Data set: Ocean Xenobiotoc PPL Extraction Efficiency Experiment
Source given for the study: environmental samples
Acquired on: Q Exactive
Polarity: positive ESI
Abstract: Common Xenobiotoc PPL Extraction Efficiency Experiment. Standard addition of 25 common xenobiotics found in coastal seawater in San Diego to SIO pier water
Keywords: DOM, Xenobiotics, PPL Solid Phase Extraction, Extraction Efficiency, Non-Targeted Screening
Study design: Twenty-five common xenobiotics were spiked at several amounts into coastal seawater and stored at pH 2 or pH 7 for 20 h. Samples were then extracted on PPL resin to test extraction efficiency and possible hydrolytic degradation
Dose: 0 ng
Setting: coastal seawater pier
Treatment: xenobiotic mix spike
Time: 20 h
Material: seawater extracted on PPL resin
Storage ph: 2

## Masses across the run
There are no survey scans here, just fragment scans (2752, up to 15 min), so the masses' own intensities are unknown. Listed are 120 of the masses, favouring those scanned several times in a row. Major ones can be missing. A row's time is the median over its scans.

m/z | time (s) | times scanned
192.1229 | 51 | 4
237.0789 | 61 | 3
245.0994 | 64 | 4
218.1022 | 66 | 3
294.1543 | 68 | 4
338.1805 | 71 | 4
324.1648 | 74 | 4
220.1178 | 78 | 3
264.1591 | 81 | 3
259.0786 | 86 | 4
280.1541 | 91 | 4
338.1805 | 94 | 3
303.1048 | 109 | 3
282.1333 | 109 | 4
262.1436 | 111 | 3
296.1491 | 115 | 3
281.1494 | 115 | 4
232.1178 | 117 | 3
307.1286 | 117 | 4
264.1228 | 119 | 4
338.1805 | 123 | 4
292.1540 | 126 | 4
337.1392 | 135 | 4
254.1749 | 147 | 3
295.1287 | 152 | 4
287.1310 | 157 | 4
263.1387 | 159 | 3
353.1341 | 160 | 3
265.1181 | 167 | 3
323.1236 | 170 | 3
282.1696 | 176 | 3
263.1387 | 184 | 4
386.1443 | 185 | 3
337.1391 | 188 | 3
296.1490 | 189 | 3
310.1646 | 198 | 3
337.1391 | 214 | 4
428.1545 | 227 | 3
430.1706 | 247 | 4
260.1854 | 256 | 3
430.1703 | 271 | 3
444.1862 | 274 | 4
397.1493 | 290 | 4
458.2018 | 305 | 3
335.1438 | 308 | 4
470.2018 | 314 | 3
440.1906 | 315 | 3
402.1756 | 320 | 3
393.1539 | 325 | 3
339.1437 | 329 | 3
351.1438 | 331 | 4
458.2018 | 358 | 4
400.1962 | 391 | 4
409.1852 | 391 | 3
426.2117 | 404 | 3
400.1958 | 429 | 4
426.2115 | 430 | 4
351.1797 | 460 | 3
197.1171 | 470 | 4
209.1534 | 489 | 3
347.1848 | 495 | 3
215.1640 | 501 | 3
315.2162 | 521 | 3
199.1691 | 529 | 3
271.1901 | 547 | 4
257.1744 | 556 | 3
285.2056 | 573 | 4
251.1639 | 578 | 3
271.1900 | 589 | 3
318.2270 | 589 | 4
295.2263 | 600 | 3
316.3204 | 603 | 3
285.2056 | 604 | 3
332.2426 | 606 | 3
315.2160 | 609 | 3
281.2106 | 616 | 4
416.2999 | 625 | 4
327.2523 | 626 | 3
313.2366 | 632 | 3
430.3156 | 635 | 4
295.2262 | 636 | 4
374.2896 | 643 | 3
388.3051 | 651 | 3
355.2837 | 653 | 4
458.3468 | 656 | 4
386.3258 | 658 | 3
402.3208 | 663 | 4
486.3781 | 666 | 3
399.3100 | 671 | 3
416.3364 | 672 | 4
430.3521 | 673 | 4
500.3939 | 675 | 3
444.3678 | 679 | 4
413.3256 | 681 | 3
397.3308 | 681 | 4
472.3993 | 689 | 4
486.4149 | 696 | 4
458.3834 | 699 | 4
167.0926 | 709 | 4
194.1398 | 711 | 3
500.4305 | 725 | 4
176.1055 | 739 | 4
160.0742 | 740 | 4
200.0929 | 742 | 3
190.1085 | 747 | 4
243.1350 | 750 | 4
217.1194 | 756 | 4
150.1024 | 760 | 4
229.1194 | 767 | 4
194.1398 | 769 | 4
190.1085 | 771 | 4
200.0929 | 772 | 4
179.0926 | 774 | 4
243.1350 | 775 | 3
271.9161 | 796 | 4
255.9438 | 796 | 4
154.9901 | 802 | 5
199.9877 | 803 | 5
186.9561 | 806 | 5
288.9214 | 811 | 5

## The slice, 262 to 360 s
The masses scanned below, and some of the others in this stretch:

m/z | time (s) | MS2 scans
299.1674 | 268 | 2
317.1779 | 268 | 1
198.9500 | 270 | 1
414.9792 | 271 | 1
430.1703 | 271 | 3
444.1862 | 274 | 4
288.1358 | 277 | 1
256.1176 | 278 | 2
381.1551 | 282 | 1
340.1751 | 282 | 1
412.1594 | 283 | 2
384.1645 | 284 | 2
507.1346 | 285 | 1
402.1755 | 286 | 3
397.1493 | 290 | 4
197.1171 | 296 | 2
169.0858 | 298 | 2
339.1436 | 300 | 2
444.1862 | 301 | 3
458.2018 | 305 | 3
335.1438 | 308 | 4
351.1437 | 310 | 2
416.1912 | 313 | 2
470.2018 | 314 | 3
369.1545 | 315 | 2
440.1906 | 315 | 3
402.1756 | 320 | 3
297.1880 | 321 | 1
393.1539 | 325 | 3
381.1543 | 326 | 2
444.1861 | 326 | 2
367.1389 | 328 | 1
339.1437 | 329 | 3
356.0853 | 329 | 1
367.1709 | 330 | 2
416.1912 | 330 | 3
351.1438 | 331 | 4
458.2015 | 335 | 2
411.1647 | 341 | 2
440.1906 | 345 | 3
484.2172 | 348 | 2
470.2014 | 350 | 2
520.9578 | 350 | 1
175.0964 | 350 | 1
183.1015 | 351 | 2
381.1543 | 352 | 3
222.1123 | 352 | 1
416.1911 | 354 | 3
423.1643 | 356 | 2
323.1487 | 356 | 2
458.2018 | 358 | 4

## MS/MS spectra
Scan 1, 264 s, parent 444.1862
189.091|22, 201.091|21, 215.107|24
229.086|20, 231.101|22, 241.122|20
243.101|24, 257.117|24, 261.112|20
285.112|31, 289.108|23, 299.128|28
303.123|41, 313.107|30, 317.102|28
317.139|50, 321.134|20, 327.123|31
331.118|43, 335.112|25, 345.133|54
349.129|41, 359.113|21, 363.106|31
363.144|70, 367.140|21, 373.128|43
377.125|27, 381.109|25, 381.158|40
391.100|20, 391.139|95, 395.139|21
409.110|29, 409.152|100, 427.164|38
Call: C20H30NO10+; most likely C20H26O10 as [M+NH4]+. No structure assigned. Confidence 0.98.
Peak formulas, by exact mass:
  m/z 189.091 C12H13O2+
  m/z 201.091 C13H13O2+
  m/z 215.107 C14H15O2+
  m/z 229.086 C14H13O3+
  m/z 231.101 C14H15O3+
  m/z 241.122 C16H17O2+
  m/z 261.112 C15H17O4+
  m/z 299.128 C18H19O4+
  m/z 303.123 C17H19O5+
  m/z 313.107 C18H17O5+
  m/z 317.102 C17H17O6+
  m/z 317.139 C18H21O5+
  m/z 321.134 C17H21O6+
  m/z 327.123 C19H19O5+
  m/z 331.118 C18H19O6+
  m/z 345.133 C19H21O6+
  m/z 349.129 C18H21O7+
  m/z 359.113 C19H19O7+
  m/z 363.144 C19H23O7+
  m/z 367.140 C18H23O8+ (C2H7NO2 lost)
  m/z 391.139 C20H23O8+ (2 H2O + NH3 lost)

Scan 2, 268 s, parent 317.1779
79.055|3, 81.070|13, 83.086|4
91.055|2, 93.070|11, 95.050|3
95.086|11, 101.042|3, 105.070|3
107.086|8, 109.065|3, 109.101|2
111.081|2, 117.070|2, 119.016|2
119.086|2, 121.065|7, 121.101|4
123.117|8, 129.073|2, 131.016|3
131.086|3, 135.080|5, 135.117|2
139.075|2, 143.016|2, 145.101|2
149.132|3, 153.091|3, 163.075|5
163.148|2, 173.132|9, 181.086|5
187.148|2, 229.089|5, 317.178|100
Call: Tentative composition C16H29O4S+. This ion alone may not settle the call. Confidence 0.70.
Peak formulas, by exact mass:
  m/z 79.055 C6H7+
  m/z 81.070 C6H9+
  m/z 83.086 C6H11+
  m/z 91.055 C7H7+
  m/z 93.070 C7H9+
  m/z 95.050 C6H7O+
  m/z 95.086 C7H11+
  m/z 101.042 C5H9S+
  m/z 105.070 C8H9+
  m/z 107.086 C8H11+
  m/z 109.065 C7H9O+
  m/z 109.101 C8H13+
  m/z 111.081 C7H11O+
  m/z 117.070 C9H9+
  m/z 119.016 C4H7O2S+
  m/z 119.086 C9H11+
  m/z 121.065 C8H9O+
  m/z 121.101 C9H13+
  m/z 123.117 C9H15+
  m/z 129.073 C7H13S+
  m/z 131.016 C5H7O2S+
  m/z 131.086 C10H11+
  m/z 135.080 C9H11O+
  m/z 135.117 C10H15+
  m/z 139.075 C8H11O2+
  m/z 143.016 C6H7O2S+
  m/z 145.101 C11H13+
  m/z 149.132 C11H17+
  m/z 153.091 C9H13O2+
  m/z 163.075 C10H11O2+
  m/z 163.148 C12H19+
  m/z 173.132 C13H17+
  m/z 181.086 C10H13O3+
  m/z 187.148 C14H19+
  m/z 317.178 C16H29O4S+ precursor

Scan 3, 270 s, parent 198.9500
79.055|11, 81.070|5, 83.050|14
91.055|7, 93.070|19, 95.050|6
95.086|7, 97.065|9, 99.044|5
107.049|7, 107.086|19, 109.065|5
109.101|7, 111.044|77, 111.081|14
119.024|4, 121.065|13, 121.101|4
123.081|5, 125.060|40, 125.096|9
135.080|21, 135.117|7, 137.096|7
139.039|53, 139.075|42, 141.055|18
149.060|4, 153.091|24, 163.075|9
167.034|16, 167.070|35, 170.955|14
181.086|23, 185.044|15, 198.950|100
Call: Losses from the precursor: CO to 170.955.

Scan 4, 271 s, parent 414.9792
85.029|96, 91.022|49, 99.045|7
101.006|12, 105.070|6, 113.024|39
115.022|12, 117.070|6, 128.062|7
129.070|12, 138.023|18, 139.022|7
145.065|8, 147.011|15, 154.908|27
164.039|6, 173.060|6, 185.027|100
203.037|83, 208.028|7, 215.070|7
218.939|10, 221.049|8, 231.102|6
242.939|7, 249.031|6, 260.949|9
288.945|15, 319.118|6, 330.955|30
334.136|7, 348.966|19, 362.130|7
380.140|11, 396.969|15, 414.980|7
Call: Losses from the precursor: H2O to 396.969. By mass alone: 129.070 C10H9+, 117.070 C9H9+, 113.024 C5H5O3+, 105.070 C8H9+, 99.045 C5H7O2+, 85.029 C4H5O2+.

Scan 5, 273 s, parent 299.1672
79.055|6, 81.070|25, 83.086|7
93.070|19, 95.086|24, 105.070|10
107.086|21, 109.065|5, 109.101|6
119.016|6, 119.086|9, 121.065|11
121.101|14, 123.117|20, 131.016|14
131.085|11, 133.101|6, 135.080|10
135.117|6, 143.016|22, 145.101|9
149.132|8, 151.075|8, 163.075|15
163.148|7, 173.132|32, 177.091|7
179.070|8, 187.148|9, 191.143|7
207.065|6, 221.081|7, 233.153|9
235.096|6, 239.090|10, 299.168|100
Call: Tentative composition C16H27O3S+. This scan alone may not settle the call. Confidence 0.74.
Peak formulas, by exact mass:
  m/z 79.055 C6H7+
  m/z 81.070 C6H9+
  m/z 83.086 C6H11+
  m/z 93.070 C7H9+
  m/z 95.086 C7H11+
  m/z 105.070 C8H9+
  m/z 107.086 C8H11+
  m/z 109.065 C7H9O+
  m/z 109.101 C8H13+
  m/z 119.016 C4H7O2S+
  m/z 119.086 C9H11+
  m/z 121.065 C8H9O+
  m/z 121.101 C9H13+
  m/z 123.117 C9H15+
  m/z 131.016 C5H7O2S+
  m/z 131.085 C10H11+
  m/z 135.080 C9H11O+
  m/z 135.117 C10H15+
  m/z 143.016 C6H7O2S+
  m/z 145.101 C11H13+
  m/z 149.132 C11H17+
  m/z 151.075 C9H11O2+
  m/z 163.075 C10H11O2+
  m/z 163.148 C12H19+
  m/z 173.132 C13H17+
  m/z 177.091 C11H13O2+
  m/z 179.070 C10H11O3+
  m/z 187.148 C14H19+
  m/z 191.143 C13H19O+
  m/z 233.153 C15H21O2+
  m/z 299.168 C16H27O3S+ precursor

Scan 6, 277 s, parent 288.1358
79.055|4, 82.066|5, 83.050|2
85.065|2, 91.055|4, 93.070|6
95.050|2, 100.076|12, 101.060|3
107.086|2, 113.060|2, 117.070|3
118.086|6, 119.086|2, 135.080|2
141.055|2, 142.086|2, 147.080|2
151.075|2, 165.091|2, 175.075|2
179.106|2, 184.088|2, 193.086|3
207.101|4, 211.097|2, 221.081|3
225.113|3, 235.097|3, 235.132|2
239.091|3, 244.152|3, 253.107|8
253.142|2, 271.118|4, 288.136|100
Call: By mass alone: 142.086 C7H12NO2+, 141.055 C7H9O3+, 135.080 C9H11O+, 119.086 C9H11+, 118.086 C5H12NO2+, 117.070 C9H9+, 113.060 C6H9O2+, 107.086 C8H11+, 101.060 C5H9O2+, 100.076 C5H10NO+, 95.050 C6H7O+, 93.070 C7H9+, 91.055 C7H7+, 85.065 C5H9O+, 83.050 C5H7O+, 82.066 C5H8N+, 79.055 C6H7+.

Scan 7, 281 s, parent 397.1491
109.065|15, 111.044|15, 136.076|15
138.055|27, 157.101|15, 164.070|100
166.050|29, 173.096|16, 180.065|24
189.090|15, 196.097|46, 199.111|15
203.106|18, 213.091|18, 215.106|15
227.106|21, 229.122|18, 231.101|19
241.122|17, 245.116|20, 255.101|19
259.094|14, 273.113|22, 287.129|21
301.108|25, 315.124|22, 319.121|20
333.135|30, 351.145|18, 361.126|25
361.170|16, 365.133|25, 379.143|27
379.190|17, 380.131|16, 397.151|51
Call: C19H25O9+; most likely C19H24O9 as [M+H]+. No structure assigned.

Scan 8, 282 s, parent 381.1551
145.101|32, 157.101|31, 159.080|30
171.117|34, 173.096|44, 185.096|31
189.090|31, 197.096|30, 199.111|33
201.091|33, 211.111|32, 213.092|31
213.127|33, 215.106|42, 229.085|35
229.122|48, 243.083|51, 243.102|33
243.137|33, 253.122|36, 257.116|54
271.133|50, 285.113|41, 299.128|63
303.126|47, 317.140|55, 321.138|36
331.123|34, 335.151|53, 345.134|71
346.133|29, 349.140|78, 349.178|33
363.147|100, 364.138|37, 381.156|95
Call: C19H25O8+; most likely C19H24O8 as [M+H]+. No structure assigned. This scan alone may not settle the call. Confidence 0.79.
Ranked candidates for C19H24O8 [M+H]+:
  Cedronolactone E, CC1C(O)C2=C3C(C)(CC4OC(=O)C(O)C1C34CO)C1OC(=O)CC1(C)O2: 0.16
  CC(C)c1oc(=O)cc2c1C(O)C1OC(=O)C3(C)C(O)C(O)C(O)C2(C)C13 (in silico): 0.03
  none of these: 0.81
Peak formulas, by exact mass:
  m/z 145.101 C11H13+
  m/z 157.101 C12H13+
  m/z 159.080 C11H11O+
  m/z 171.117 C13H15+
  m/z 173.096 C12H13O+
  m/z 185.096 C13H13O+
  m/z 197.096 C14H13O+
  m/z 201.091 C13H13O2+
  m/z 211.111 C15H15O+
  m/z 213.092 C14H13O2+
  m/z 213.127 C15H17O+
  m/z 243.102 C15H15O3+
  m/z 271.133 C17H19O3+
  m/z 285.113 C17H17O4+
  m/z 299.128 C18H19O4+
  m/z 317.140 C18H21O5+ (CH2O2 + H2O lost)
  m/z 335.151 C18H23O6+ (CH2O2 lost)
  m/z 345.134 C19H21O6+ (2 H2O lost)
  m/z 381.156 C19H25O8+ precursor

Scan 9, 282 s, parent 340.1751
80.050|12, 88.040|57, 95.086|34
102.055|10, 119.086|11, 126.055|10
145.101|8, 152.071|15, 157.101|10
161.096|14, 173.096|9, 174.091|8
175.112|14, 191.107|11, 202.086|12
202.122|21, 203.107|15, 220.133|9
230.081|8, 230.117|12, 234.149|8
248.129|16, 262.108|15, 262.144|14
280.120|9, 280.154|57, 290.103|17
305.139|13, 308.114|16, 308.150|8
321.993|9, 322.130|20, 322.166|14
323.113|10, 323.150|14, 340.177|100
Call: C17H26NO6+; most likely C17H25NO6 as [M+H]+. No structure assigned. Confidence 0.86.
Peak formulas, by exact mass:
  m/z 80.050 C5H6N+
  m/z 88.040 C3H6NO2+
  m/z 95.086 C7H11+
  m/z 102.055 C4H8NO2+
  m/z 119.086 C9H11+
  m/z 126.055 C6H8NO2+
  m/z 145.101 C11H13+
  m/z 152.071 C8H10NO2+
  m/z 157.101 C12H13+
  m/z 161.096 C11H13O+
  m/z 173.096 C12H13O+
  m/z 175.112 C12H15O+
  m/z 191.107 C12H15O2+
  m/z 202.122 C13H16NO+
  m/z 203.107 C13H15O2+
  m/z 220.133 C13H18NO2+
  m/z 234.149 C14H20NO2+
  m/z 248.129 C14H18NO3+ (C3H8O3 lost)
  m/z 262.108 C14H16NO4+
  m/z 262.144 C15H20NO3+ (C2H6O3 lost)
  m/z 305.139 C17H21O5+ (H2O + NH3 lost)
  m/z 308.150 C16H22NO5+ (CH4O lost)
  m/z 322.166 C17H24NO5+ (H2O lost)
  m/z 323.150 C17H23O6+ (NH3 lost)
  m/z 340.177 C17H26NO6+ precursor

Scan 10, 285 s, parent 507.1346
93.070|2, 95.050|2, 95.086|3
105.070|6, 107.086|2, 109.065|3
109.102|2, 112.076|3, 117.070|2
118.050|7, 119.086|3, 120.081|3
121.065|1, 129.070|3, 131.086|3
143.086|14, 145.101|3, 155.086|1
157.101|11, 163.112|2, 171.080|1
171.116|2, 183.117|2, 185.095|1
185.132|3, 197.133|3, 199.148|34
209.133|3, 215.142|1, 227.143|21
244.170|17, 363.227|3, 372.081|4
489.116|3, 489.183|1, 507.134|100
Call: By mass alone: 157.101 C12H13+, 145.101 C11H13+, 143.086 C11H11+, 131.086 C10H11+, 129.070 C10H9+, 120.081 C8H10N+, 119.086 C9H11+, 118.050 C4H8NO3+, 117.070 C9H9+, 112.076 C6H10NO+, 109.102 C8H13+, 109.065 C7H9O+, 107.086 C8H11+, 105.070 C8H9+, 95.086 C7H11+.

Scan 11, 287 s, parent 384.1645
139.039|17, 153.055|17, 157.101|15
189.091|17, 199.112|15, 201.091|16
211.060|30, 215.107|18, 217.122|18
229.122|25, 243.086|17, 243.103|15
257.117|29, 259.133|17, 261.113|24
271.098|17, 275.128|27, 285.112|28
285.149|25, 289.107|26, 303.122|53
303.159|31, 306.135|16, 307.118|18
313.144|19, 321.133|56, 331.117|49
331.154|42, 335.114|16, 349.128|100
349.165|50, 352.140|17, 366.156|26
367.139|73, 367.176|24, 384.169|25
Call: Composition C18H26NO8+; not identified further. Confidence 1.00.
Peak formulas, by exact mass:
  m/z 139.039 C7H7O3+
  m/z 153.055 C8H9O3+
  m/z 157.101 C12H13+
  m/z 189.091 C12H13O2+
  m/z 199.112 C14H15O+
  m/z 201.091 C13H13O2+
  m/z 215.107 C14H15O2+
  m/z 229.122 C15H17O2+
  m/z 243.103 C15H15O3+
  m/z 257.117 C16H17O3+
  m/z 259.133 C16H19O3+
  m/z 261.113 C15H17O4+
  m/z 271.098 C16H15O4+
  m/z 275.128 C16H19O4+
  m/z 285.112 C17H17O4+
  m/z 289.107 C16H17O5+
  m/z 306.135 C16H20NO5+ (C2H6O3 lost)
  m/z 307.118 C16H19O6+ (C2H7NO2 lost)
  m/z 321.133 C17H21O6+ (CH5NO2 lost)
  m/z 335.114 C17H19O7+
  m/z 352.140 C17H22NO7+ (CH4O lost)
  m/z 366.156 C18H24NO7+ (H2O lost)
  m/z 367.139 C18H23O8+ (NH3 lost)
  m/z 384.169 C18H26NO8+ precursor

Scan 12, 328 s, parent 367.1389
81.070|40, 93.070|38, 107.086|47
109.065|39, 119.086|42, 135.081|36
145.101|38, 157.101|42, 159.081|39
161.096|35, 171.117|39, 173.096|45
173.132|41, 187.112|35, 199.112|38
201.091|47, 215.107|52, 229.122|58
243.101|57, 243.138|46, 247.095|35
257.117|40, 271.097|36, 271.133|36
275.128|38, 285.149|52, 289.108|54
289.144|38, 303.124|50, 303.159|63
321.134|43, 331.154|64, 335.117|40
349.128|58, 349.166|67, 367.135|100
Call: C18H23O8+; most likely C18H22O8 as [M+H]+. No structure assigned. Confidence 0.90.
Peak formulas, by exact mass:
  m/z 81.070 C6H9+
  m/z 93.070 C7H9+
  m/z 107.086 C8H11+
  m/z 109.065 C7H9O+
  m/z 119.086 C9H11+
  m/z 135.081 C9H11O+
  m/z 145.101 C11H13+
  m/z 157.101 C12H13+
  m/z 159.081 C11H11O+
  m/z 161.096 C11H13O+
  m/z 171.117 C13H15+
  m/z 173.096 C12H13O+
  m/z 173.132 C13H17+
  m/z 187.112 C13H15O+
  m/z 199.112 C14H15O+
  m/z 201.091 C13H13O2+
  m/z 215.107 C14H15O2+
  m/z 243.101 C15H15O3+
  m/z 243.138 C16H19O2+
  m/z 257.117 C16H17O3+
  m/z 271.097 C16H15O4+
  m/z 271.133 C17H19O3+ (CH4O5 lost)
  m/z 275.128 C16H19O4+ (C2H4O4 lost)
  m/z 289.108 C16H17O5+ (C2H6O3 lost)
  m/z 289.144 C17H21O4+ (CH2O4 lost)
  m/z 303.124 C17H19O5+ (CH2O2 + H2O lost)
  m/z 321.134 C17H21O6+ (CH2O2 lost)
  m/z 367.135 C18H23O8+ precursor

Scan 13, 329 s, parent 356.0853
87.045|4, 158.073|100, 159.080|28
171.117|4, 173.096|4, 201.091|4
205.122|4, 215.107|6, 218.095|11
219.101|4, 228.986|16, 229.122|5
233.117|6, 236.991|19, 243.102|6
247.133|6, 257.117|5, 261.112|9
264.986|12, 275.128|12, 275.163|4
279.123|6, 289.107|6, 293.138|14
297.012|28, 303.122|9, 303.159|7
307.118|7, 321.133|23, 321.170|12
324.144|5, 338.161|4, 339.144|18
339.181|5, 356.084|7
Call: Losses from the precursor: C3H9N to 297.012.

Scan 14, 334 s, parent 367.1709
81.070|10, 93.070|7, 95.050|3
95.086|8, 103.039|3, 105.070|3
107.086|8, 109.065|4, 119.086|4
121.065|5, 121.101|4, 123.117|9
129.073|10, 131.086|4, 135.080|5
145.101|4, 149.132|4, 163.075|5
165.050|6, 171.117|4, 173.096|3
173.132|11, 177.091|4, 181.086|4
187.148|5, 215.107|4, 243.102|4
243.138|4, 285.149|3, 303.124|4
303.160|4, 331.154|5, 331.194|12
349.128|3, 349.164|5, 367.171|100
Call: By mass alone: 173.132 C13H17+, 173.096 C12H13O+, 149.132 C11H17+, 145.101 C11H13+, 135.080 C9H11O+, 131.086 C10H11+, 123.117 C9H15+, 121.101 C9H13+, 121.065 C8H9O+, 119.086 C9H11+, 109.065 C7H9O+, 107.086 C8H11+, 105.070 C8H9+, 103.039 C4H7O3+, 95.086 C7H11+, 95.050 C6H7O+, 93.070 C7H9+, 81.070 C6H9+.

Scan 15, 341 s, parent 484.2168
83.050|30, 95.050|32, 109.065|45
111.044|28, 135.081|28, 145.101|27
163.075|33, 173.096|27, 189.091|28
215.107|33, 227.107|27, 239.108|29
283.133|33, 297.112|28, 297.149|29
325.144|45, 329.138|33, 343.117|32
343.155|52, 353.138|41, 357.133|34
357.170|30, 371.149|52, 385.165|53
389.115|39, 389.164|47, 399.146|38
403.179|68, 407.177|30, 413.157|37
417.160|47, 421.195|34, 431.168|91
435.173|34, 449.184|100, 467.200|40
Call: Composition C23H34NO10+; not identified further. Confidence 0.99.
Peak formulas, by exact mass:
  m/z 83.050 C5H7O+
  m/z 95.050 C6H7O+
  m/z 109.065 C7H9O+
  m/z 111.044 C6H7O2+
  m/z 135.081 C9H11O+
  m/z 145.101 C11H13+
  m/z 163.075 C10H11O2+
  m/z 173.096 C12H13O+
  m/z 189.091 C12H13O2+
  m/z 215.107 C14H15O2+
  m/z 227.107 C15H15O2+
  m/z 239.108 C16H15O2+
  m/z 325.144 C20H21O4+
  m/z 343.155 C20H23O5+
  m/z 357.170 C21H25O5+
  m/z 371.149 C21H23O6+
  m/z 385.165 C22H25O6+
  m/z 399.146 C22H23O7+
  m/z 421.195 C18H31NO10+•

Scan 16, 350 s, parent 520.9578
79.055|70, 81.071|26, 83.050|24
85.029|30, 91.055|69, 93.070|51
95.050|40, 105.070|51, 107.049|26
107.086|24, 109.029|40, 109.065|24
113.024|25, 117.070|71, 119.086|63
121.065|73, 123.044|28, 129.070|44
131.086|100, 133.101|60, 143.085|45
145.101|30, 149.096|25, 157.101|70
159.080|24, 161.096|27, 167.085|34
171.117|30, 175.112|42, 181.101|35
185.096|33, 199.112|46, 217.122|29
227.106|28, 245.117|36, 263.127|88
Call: By mass alone: 157.101 C12H13+, 149.096 C10H13O+, 145.101 C11H13+, 143.085 C11H11+, 131.086 C10H11+, 129.070 C10H9+, 123.044 C7H7O2+, 121.065 C8H9O+, 119.086 C9H11+, 117.070 C9H9+, 113.024 C5H5O3+, 109.065 C7H9O+, 109.029 C6H5O2+, 107.086 C8H11+, 107.049 C7H7O+, 105.070 C8H9+, 95.050 C6H7O+, 93.070 C7H9+, 91.055 C7H7+, 85.029 C4H5O2+, 83.050 C5H7O+, 81.071 C6H9+, 79.055 C6H7+.

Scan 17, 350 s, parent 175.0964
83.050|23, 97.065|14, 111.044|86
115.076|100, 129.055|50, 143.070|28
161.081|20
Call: Likely Dimethyl adipate, COC(=O)CCCCC(=O)OC (C8H14O4, [M+H]+). Confidence 0.75. Likely class: Fatty Acyls.
Ranked candidates for C8H14O4 [M+H]+:
  Dimethyl adipate, COC(=O)CCCCC(=O)OC: 0.75
  none of these: 0.25
Peak formulas, by exact mass:
  m/z 83.050 C5H7O+ (C3H8O3 lost)
  m/z 97.065 C6H9O+ (C2H6O3 lost)
  m/z 111.044 C6H7O2+
  m/z 115.076 C6H11O2+ from *CCCCC(=O)OC
  m/z 129.055 C6H9O3+ (C2H6O lost)
  m/z 143.070 C7H11O3+ (CH4O lost)
  m/z 161.081 C7H13O4+ (CH2 lost)

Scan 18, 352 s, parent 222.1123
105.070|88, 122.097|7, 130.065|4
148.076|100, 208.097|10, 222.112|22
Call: C12H16NO3+; most likely C12H15NO3 as [M+H]+. No structure assigned. Confidence 1.00.
Ranked candidates for C12H15NO3 [M+H]+:
  methyl 3-oxo-3-(2-phenylethylamino)propanoate, COC(=O)CC(=O)NCCc1ccccc1: 0.18
  O=C(O)CCC(=O)NCCc1ccccc1: 0.04
  none of these: 0.78
Peak formulas, by exact mass:
  m/z 105.070 C8H9+
  m/z 122.097 C8H12N+
  m/z 130.065 C9H8N+ (C3H8O3 lost)
  m/z 148.076 C9H10NO+ (C3H6O2 lost)
  m/z 208.097 C11H14NO3+ (CH2 lost)
  m/z 222.112 C12H16NO3+ precursor

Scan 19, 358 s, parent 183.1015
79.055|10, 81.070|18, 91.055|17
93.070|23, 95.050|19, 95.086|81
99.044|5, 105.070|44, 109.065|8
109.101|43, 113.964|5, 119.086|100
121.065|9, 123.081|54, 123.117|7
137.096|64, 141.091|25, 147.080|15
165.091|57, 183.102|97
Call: Composition C10H15O3+; not identified further. Confidence 1.00.
Peak formulas, by exact mass:
  m/z 79.055 C6H7+
  m/z 81.070 C6H9+
  m/z 91.055 C7H7+ (C3H8O3 lost)
  m/z 93.070 C7H9+ (C3H6O3 lost)
  m/z 95.050 C6H7O+ (C4H8O2 lost)
  m/z 95.086 C7H11+ (C3H4O3 lost)
  m/z 99.044 C5H7O2+ (C5H8O lost)
  m/z 105.070 C8H9+ (C2H6O3 lost)
  m/z 109.065 C7H9O+ (C3H6O2 lost)
  m/z 109.101 C8H13+ (C2H2O3 lost)
  m/z 119.086 C9H11+ (CH2O2 + H2O lost)
  m/z 121.065 C8H9O+ (C2H6O2 lost)
  m/z 123.081 C8H11O+ (C2H4O2 lost)
  m/z 137.096 C9H13O+ (CH2O2 lost)
  m/z 141.091 C8H13O2+ (C2H2O lost)
  m/z 147.080 C10H11O+ (2 H2O lost)
  m/z 165.091 C10H13O2+ (H2O lost)
  m/z 183.102 C10H15O3+ precursor

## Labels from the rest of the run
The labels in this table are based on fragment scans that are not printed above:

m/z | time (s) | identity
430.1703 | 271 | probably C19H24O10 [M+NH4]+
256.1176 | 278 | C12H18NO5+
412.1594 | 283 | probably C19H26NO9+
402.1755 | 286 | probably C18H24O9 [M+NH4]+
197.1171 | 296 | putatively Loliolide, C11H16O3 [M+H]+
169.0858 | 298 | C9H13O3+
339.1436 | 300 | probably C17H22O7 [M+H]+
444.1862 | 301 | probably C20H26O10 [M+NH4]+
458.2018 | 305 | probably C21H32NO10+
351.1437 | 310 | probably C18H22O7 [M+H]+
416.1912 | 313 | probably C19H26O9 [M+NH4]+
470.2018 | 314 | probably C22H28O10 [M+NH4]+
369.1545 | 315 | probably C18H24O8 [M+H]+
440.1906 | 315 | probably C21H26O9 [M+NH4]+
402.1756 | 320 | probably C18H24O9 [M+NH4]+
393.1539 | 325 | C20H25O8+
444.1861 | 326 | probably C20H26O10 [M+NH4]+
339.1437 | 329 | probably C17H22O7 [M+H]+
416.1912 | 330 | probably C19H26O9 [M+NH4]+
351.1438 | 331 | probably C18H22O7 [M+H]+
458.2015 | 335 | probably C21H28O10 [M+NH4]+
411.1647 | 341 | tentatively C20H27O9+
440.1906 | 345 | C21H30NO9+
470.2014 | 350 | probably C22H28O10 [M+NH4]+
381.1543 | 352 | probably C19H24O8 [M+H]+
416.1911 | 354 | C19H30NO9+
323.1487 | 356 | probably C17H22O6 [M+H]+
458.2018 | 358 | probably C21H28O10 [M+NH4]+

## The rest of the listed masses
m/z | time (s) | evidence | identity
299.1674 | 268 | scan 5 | tentatively C16H27O3S+
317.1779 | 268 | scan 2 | tentatively C16H29O4S+
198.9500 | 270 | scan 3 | unknown
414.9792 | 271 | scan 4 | unknown
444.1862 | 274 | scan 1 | probably C20H26O10 [M+NH4]+
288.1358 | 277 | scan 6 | unknown
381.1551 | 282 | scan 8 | probably C19H24O8 [M+H]+
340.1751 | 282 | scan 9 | probably C17H25NO6 [M+H]+
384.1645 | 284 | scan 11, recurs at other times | C18H26NO8+ (perhaps background, or a peak's tail)
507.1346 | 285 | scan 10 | unknown
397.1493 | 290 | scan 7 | probably C19H24O9 [M+H]+
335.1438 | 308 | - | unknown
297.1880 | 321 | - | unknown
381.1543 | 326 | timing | probably [M+H-H2O]+ of the molecule that gives 416.1912 (C19H26O9)
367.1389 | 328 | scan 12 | probably C18H22O8 [M+H]+
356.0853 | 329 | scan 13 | unknown
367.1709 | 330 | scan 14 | unknown
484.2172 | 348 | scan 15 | C23H34NO10+
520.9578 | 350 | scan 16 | unknown
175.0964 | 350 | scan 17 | likely Dimethyl adipate, C8H14O4 [M+H]+, usually a lab contaminant
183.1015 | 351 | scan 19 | C10H15O3+
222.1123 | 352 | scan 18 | probably C12H15NO3 [M+H]+
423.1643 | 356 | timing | probably [M+H-H2O]+ of the molecule that gives 458.2018 (C21H28O10)

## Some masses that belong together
- At 330 s, 2 masses probably come from one molecule, C19H26O9: 416.1912 [M+NH4]+ and 381.1543 [M+H-H2O]+.
- At 358 s, 2 masses probably come from one molecule, C21H28O10: 458.2018 [M+NH4]+ and 423.1643 [M+H-H2O]+.